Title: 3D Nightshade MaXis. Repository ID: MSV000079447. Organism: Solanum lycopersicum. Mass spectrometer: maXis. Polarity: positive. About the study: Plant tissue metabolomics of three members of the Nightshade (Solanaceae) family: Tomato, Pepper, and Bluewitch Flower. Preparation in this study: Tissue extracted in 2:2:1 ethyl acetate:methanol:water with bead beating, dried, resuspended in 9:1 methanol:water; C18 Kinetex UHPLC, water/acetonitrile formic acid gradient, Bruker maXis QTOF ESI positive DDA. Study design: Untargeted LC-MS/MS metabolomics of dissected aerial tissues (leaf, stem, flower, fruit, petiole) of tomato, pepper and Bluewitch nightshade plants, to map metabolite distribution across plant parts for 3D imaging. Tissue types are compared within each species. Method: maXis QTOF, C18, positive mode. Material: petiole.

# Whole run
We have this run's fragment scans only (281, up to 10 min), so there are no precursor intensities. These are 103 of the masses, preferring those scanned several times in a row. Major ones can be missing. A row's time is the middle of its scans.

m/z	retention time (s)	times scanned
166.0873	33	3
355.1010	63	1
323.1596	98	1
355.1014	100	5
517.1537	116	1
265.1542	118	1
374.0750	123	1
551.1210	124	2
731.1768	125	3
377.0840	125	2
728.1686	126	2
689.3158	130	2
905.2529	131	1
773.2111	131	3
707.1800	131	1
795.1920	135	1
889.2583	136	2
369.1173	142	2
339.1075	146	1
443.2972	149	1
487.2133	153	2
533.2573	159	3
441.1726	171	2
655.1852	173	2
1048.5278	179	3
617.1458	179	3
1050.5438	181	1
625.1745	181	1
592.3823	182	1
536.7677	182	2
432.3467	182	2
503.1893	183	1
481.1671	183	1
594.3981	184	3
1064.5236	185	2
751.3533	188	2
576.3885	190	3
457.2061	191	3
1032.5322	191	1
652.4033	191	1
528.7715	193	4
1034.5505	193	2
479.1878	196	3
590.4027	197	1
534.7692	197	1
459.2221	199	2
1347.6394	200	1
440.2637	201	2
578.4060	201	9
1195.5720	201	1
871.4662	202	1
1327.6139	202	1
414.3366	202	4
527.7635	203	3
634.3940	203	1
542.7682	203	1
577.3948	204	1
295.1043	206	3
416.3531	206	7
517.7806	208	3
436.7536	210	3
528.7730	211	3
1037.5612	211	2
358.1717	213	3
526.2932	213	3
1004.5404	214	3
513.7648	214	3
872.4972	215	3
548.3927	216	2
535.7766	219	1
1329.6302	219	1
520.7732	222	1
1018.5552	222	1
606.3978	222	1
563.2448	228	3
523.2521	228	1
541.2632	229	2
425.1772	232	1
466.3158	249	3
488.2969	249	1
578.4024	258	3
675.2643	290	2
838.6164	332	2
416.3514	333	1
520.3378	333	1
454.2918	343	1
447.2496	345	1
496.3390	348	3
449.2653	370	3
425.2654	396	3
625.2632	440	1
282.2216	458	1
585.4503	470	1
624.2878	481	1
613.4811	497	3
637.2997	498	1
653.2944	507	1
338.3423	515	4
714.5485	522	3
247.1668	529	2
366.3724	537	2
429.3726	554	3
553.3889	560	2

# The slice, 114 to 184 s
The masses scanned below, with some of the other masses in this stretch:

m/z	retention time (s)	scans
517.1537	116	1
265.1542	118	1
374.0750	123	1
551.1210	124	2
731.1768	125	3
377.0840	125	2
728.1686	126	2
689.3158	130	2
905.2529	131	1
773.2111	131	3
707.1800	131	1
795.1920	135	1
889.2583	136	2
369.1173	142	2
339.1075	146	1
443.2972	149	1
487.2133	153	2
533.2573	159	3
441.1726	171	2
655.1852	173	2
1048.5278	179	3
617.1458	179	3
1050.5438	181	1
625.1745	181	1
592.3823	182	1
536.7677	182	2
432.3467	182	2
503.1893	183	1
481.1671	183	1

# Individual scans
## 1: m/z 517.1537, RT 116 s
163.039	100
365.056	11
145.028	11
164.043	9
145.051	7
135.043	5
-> [M+H]+ of C22H28O14; a weak lead is O=C(C=Cc1ccc(OC2OC(CO)C(O)C(O)C2O)c(O)c1)OC1CC(O)(C(=O)O)CC(O)C1O or something close to it.
Candidates for C22H28O14 [M+H]+, with the chance of each: 0.18 O=C(C=Cc1ccc(OC2OC(CO)C(O)C(O)C2O)c(O)c1)OC1CC(O)(C(=O)O)CC(O)C1O; 0.06 4-O-(4-O-glucopyranosylcaffeoyl)quinic acid, O=C(C=Cc1ccc(OC2OC(CO)C(O)C(O)C2O)c(O)c1)OC1C(O)CC(O)(C(=O)O)CC1O; 0.76 not listed
Assigned peaks: 135.043 C8H7O2+; 145.028 C9H5O2+; 145.051 C6H9O4+; 163.039 C9H7O3+

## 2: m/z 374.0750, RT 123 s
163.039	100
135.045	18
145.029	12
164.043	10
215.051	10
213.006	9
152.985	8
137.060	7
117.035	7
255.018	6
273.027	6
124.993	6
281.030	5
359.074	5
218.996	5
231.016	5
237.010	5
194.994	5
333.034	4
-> No formula scored well. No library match.

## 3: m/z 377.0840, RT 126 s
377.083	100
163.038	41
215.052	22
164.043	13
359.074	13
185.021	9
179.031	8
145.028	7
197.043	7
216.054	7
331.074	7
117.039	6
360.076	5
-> Likely Chlorogenic Acid, O=C(C=Cc1ccc(O)c(O)c1)OC1CC(O)(C(=O)O)CC(O)C1O (C16H18O9, [M+Na]+).
Candidates for C16H18O9 [M+Na]+, with the chance of each: 0.72 Chlorogenic Acid, O=C(C=Cc1ccc(O)c(O)c1)OC1CC(O)(C(=O)O)CC(O)C1O; 0.05 Cryptochlorogenic acid, O=C(C=Cc1ccc(O)c(O)c1)OC1C(O)CC(O)(C(=O)O)CC1O; 0.03 1-Caffeoylquinic acid, O=C(C=Cc1ccc(O)c(O)c1)OC1(C(=O)O)CC(O)C(O)C(O)C1; 0.20 not listed
Assigned peaks: 145.028 C9H5O2+; 163.038 C7H8NaO3+; 179.031 C7H8NaO4+; 185.021 C9H6NaO3+; 197.043 C7H10NaO5+; 215.052 C7H12NaO6+; 359.074 C16H16NaO8+; 377.083 C16H18NaO9+ (precursor)

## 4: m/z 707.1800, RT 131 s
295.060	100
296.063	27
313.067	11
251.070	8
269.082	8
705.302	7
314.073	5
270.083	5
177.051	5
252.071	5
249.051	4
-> Ion C32H35O18+, likely [M+H]+ of C32H34O18; structure open.
Candidates for C32H34O18 [M+H]+, with the chance of each: 0.50 O=C(OC1CC(O)(C(=O)O)CC(O)C1O)C1=Cc2cc(O)c(O)cc2C(c2ccc(O)c(O)c2)C1C(=O)OC1CC(O)(C(=O)O)CC(O)C1O; 0.04 O=C(C=Cc1cc(O)c2c(c1)C(c1ccc(O)c(O)c1)C(C(=O)OC1CC(O)(C(=O)O)CC(O)C1O)O2)OC1CC(O)(C(=O)O)CC(O)C1O; 0.04 O=C(C=Cc1ccc(O)c2c1C(C(=O)OC1CC(O)(C(=O)O)CC(O)C1O)C(c1ccc(O)c(O)c1)O2)OC1CC(O)(C(=O)O)CC(O)C1O; 0.03 O=C(C=Cc1cc(O)c2c(c1)C(C(=O)OC1CC(O)(C(=O)O)CC(O)C1O)C(c1ccc(O)c(O)c1)O2)OC1CC(O)(C(=O)O)CC(O)C1O; 0.39 not listed
Assigned peaks: 251.070 C16H11O3+; 269.082 C16H13O4+; 295.060 C17H11O5+

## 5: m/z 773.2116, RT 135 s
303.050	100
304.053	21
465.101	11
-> [M+H]+ of C33H40O21; a weak lead is CC1OC(OCC2OC(Oc3cc(O)c4c(=O)c(OC5OC(CO)C(O)C(O)C5O)c(-c5ccc(O)c(O)c5)oc4c3)C(O)C(O)C2O)C(O)C(O)C1O or something close to it.
Assigned peaks: 303.050 C15H11O7+; 465.101 C21H21O12+

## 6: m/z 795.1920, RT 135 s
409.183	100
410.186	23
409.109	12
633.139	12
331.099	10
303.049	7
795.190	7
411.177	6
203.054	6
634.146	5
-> Elutes with scan 5, and the two masses fit one molecule, C33H40O21, as [M+H]+ there and [M+Na]+ here. The ion is then C33H40NaO21+.
Candidates for C33H40O21 [M+Na]+, with the chance of each: 0.17 quercetin 3-rutinoside-7-galactoside, CC1OC(OCC2OC(Oc3c(-c4ccc(O)c(O)c4)oc4cc(OC5OC(CO)C(O)C(O)C5O)cc(O)c4c3=O)C(O)C(O)C2O)C(O)C(O)C1O; 0.07 CC1OC(Oc2cc(O)c3c(=O)c(OC4OC(CO)C(O)C(O)C4O)c(-c4ccc(O)c(O)c4)oc3c2)C(O)C(O)C1OC1OC(CO)C(O)C(O)C1O; 0.04 CC1OC(Oc2c(-c3ccc(O)c(O)c3)oc3cc(OC4OC(CO)C(O)C(O)C4O)cc(O)c3c2=O)C(OC2OC(CO)C(O)C(O)C2O)C(O)C1O; 0.72 not listed
Assigned peaks: 203.054 C6H12NaO6+; 795.190 C33H40NaO21+ (precursor)

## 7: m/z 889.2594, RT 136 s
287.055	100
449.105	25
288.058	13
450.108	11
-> [M+H]+ of C38H48O24; a weak lead is CC1OC(OCC2OC(Oc3c(-c4ccc(O)cc4)oc4cc(OC5OC(CO)C(O)C(O)C5O)cc(O)c4c3=O)C(OC3OCC(O)C(O)C3O)C(O)C2O)C(O)C(O)C1O or something close to it. Likely class: Flavonoids.
Assigned peaks: 287.055 C15H11O6+; 449.105 C28H17O6+

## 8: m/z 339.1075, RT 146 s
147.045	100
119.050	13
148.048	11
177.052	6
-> Tentatively O=C(C=Cc1ccc(O)cc1)OC1CC(O)(C(=O)O)CC(O)C1O (C16H18O8, [M+H]+).
Candidates for C16H18O8 [M+H]+, with the chance of each: 0.51 O=C(C=Cc1ccc(O)cc1)OC1CC(O)(C(=O)O)CC(O)C1O; 0.12 4-P-Coumaroylquinic acid, O=C(C=Cc1ccc(O)cc1)OC1C(O)CC(O)(C(=O)O)CC1O; 0.37 not listed
Assigned peaks: 119.050 C8H7O+; 147.045 C9H7O2+

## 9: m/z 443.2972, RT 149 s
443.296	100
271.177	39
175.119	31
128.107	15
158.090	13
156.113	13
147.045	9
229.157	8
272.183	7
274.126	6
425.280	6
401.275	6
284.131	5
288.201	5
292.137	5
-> Ion C20H39N6O5+, likely [M+H]+ of C20H38N6O5; structure open.
Candidates for C20H38N6O5 [M+H]+, with the chance of each: 0.11 Leupeptin acid, CC(=O)NC(CC(C)C)C(=O)NC(CC(C)C)C(=O)NC(CCCN=C(N)N)C(=O)O; 0.89 not listed
Assigned peaks: 128.107 C7H14NO+; 147.045 C9H7O2+; 156.113 C7H14N3O+; 175.119 C6H15N4O2+; 229.157 C11H21N2O3+; 271.177 C12H23N4O3+; 401.275 C19H37N4O5+; 443.296 C20H39N6O5+ (precursor)

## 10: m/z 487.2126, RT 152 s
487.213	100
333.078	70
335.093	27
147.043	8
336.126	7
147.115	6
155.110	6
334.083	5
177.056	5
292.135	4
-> [M+Na]+ of C21H36O11; a weak lead is C=CC(C)(CCC=C(C)CO)OC1OC(COC2OCC(O)C(O)C2O)C(O)C(O)C1O or something close to it.
Candidates for C21H36O11 [M+Na]+, with the chance of each: 0.17 C=CC(C)(CCC=C(C)CO)OC1OC(COC2OCC(O)C(O)C2O)C(O)C(O)C1O; 0.83 not listed
Assigned peaks: 177.056 C10H9O3+; 333.078 C11H18NaO10+; 487.213 C21H36NaO11+ (precursor)

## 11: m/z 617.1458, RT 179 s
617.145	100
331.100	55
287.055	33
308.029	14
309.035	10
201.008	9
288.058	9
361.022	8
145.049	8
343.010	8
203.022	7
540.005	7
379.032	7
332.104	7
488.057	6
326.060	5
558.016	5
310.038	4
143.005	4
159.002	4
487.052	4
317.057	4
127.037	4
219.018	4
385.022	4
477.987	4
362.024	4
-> Likely kaempferol-3-O-rutinoside, CC1OC(OCC2OC(Oc3c(-c4ccc(O)cc4)oc4cc(O)cc(O)c4c3=O)C(O)C(O)C2O)C(O)C(O)C1O or a close isomer (C27H30O15, [M+Na]+).
Assigned peaks: 127.037 C4H8NaO3+; 145.049 C6H9O4+; 379.032 C16H11O11+; 487.052 C20H16NaO13+; 617.145 C27H30NaO15+ (precursor)

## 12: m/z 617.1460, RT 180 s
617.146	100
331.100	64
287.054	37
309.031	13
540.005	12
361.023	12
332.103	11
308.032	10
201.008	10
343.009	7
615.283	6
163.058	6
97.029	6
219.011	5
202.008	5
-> Likely kaempferol-3-O-rutinoside, CC1OC(OCC2OC(Oc3c(-c4ccc(O)cc4)oc4cc(O)cc(O)c4c3=O)C(O)C(O)C2O)C(O)C(O)C1O or a close isomer (C27H30O15, [M+Na]+).
Assigned peaks: 97.029 C5H5O2+; 219.011 C5H8NaO8+; 617.146 C27H30NaO15+ (precursor)

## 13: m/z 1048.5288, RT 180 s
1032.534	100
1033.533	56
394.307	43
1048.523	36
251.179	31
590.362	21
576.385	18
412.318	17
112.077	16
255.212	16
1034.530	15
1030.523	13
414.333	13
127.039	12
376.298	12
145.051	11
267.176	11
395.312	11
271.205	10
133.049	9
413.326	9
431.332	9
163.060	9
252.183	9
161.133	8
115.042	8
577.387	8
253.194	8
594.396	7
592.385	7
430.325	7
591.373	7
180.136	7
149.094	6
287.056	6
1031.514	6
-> Tentative composition C50H82NO22+.

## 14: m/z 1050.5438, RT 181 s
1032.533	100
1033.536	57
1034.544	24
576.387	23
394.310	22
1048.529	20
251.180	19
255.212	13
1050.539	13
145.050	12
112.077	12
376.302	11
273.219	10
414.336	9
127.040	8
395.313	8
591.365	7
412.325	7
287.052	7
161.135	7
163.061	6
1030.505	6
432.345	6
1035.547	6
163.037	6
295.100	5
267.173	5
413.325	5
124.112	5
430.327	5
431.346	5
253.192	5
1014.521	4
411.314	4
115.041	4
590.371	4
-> Ion C50H84NO22+, likely [M+H]+ of C50H83NO22; structure open.
Candidates for C50H83NO22 [M+H]+, with the chance of each: 0.10 Lycoperoside H, CC1CNC2C(C)C3C(CC4C5CCC6CC(OC7OC(CO)C(OC8OC(CO)C(O)C(OC9OCC(O)C(O)C9O)C8OC8OC(CO)C(O)C(O)C8O)C(O)C7O)CCC6(C)C5CCC43C)OC2(O)C1; 0.08 CC1CNC2(OC3CC4C5CCC6CC(OC7OC(CO)C(OC8OC(CO)C(O)C(OC9OCC(O)C(O)C9O)C8OC8OC(CO)C(O)C(O)C8O)C(O)C7O)CCC6(C)C5CCC4(C)C3C2C)C(O)C1 (in silico); 0.04 CC1CCC2(CC3OC4C5CCC6CC(OC7OC(CO)C(OC8C(CO)OC(O)C(OOC9OC(CO)C(O)C(O)C9O)C8OC8CC(O)C(O)C(O)O8)C(O)C7O)CCC6(C)C5CCC4(C)C3C2C)NC1; 0.78 not listed
Assigned peaks: 112.077 C6H10NO+; 124.112 C8H14N+; 127.040 C6H7O3+; 145.050 C6H9O4+; 163.061 C6H11O5+; 251.180 C19H23+; 255.212 C19H27+; 267.173 C19H23O+; 376.302 C27H38N+; 394.310 C27H40NO+; 411.314 C24H43O5+; 412.325 C27H42NO2+; 590.371 C33H52NO8+; 591.365 C26H55O14+; 1032.533 C50H82NO21+; 1050.539 C50H84NO22+ (precursor)

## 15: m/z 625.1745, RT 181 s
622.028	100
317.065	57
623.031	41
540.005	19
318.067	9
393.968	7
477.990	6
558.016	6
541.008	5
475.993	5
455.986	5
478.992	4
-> The ion is C28H33O16+. Some main peaks are unassigned, so the spectrum may be mixed.

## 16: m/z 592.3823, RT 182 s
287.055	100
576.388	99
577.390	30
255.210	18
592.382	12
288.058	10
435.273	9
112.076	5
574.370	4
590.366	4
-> Tentative composition C33H54NO8+.

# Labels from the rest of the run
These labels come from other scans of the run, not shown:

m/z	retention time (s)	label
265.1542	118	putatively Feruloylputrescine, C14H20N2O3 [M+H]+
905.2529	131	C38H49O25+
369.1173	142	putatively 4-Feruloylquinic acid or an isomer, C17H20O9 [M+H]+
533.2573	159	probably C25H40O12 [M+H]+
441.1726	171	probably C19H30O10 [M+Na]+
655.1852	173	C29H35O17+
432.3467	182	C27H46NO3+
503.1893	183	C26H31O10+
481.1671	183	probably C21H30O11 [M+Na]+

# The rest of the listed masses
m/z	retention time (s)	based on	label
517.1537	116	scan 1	tentatively O=C(C=Cc1ccc(OC2OC(CO)C(O)C(O)C2O)c(O)c1)OC1CC(O)(C(=O)O)CC(O)C1O or an isomer, C22H28O14 [M+H]+
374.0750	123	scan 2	unknown
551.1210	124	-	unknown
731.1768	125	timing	probably [2M+Na]+ of the molecule that gives 377.0840 (likely Chlorogenic Acid)
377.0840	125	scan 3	likely Chlorogenic Acid, C16H18O9 [M+Na]+
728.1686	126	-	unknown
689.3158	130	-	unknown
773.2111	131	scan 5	tentatively CC1OC(OCC2OC(Oc3cc(O)c4c(=O)c(OC5OC(CO)C(O)C(O)C5O)c(-c5ccc(O)c(O)c5)oc4c3)C(O)C(O)C2O)C(O)C(O)C1O or an isomer, C33H40O21 [M+H]+
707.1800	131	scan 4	probably C32H34O18 [M+H]+
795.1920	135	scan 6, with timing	probably [M+Na]+ of the molecule that gives 773.2111 (C33H40O21)
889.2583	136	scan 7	tentatively CC1OC(OCC2OC(Oc3c(-c4ccc(O)cc4)oc4cc(OC5OC(CO)C(O)C(O)C5O)cc(O)c4c3=O)C(OC3OCC(O)C(O)C3O)C(O)C2O)C(O)C(O)C1O or an isomer, C38H48O24 [M+H]+
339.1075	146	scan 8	tentatively O=C(C=Cc1ccc(O)cc1)OC1CC(O)(C(=O)O)CC(O)C1O, C16H18O8 [M+H]+
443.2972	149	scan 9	probably C20H38N6O5 [M+H]+
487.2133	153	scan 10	tentatively C=CC(C)(CCC=C(C)CO)OC1OC(COC2OCC(O)C(O)C2O)C(O)C(O)C1O or an isomer, C21H36O11 [M+Na]+
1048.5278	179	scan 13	tentatively C50H82NO22+
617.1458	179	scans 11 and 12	likely kaempferol-3-O-rutinoside or an isomer, C27H30O15 [M+Na]+
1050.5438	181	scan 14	probably C50H83NO22 [M+H]+
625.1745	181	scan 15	probably C28H33O16+ (the spectrum may be mixed)
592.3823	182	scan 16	tentatively C33H54NO8+
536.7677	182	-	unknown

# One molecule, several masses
- At 125 s, 2 masses probably come from one molecule, likely Chlorogenic Acid (C16H18O9): 377.0840 [M+Na]+ and 731.1768 [2M+Na]+.
- At 131 s, 2 masses probably come from one molecule, tentatively CC1OC(OCC2OC(Oc3cc(O)c4c(=O)c(OC5OC(CO)C(O)C(O)C5O)c(-c5ccc(O)c(O)c5)oc4c3)C(O)C(O)C2O)C(O)C(O)C1O or an isomer (C33H40O21): 773.2111 [M+H]+ and 795.1920 [M+Na]+.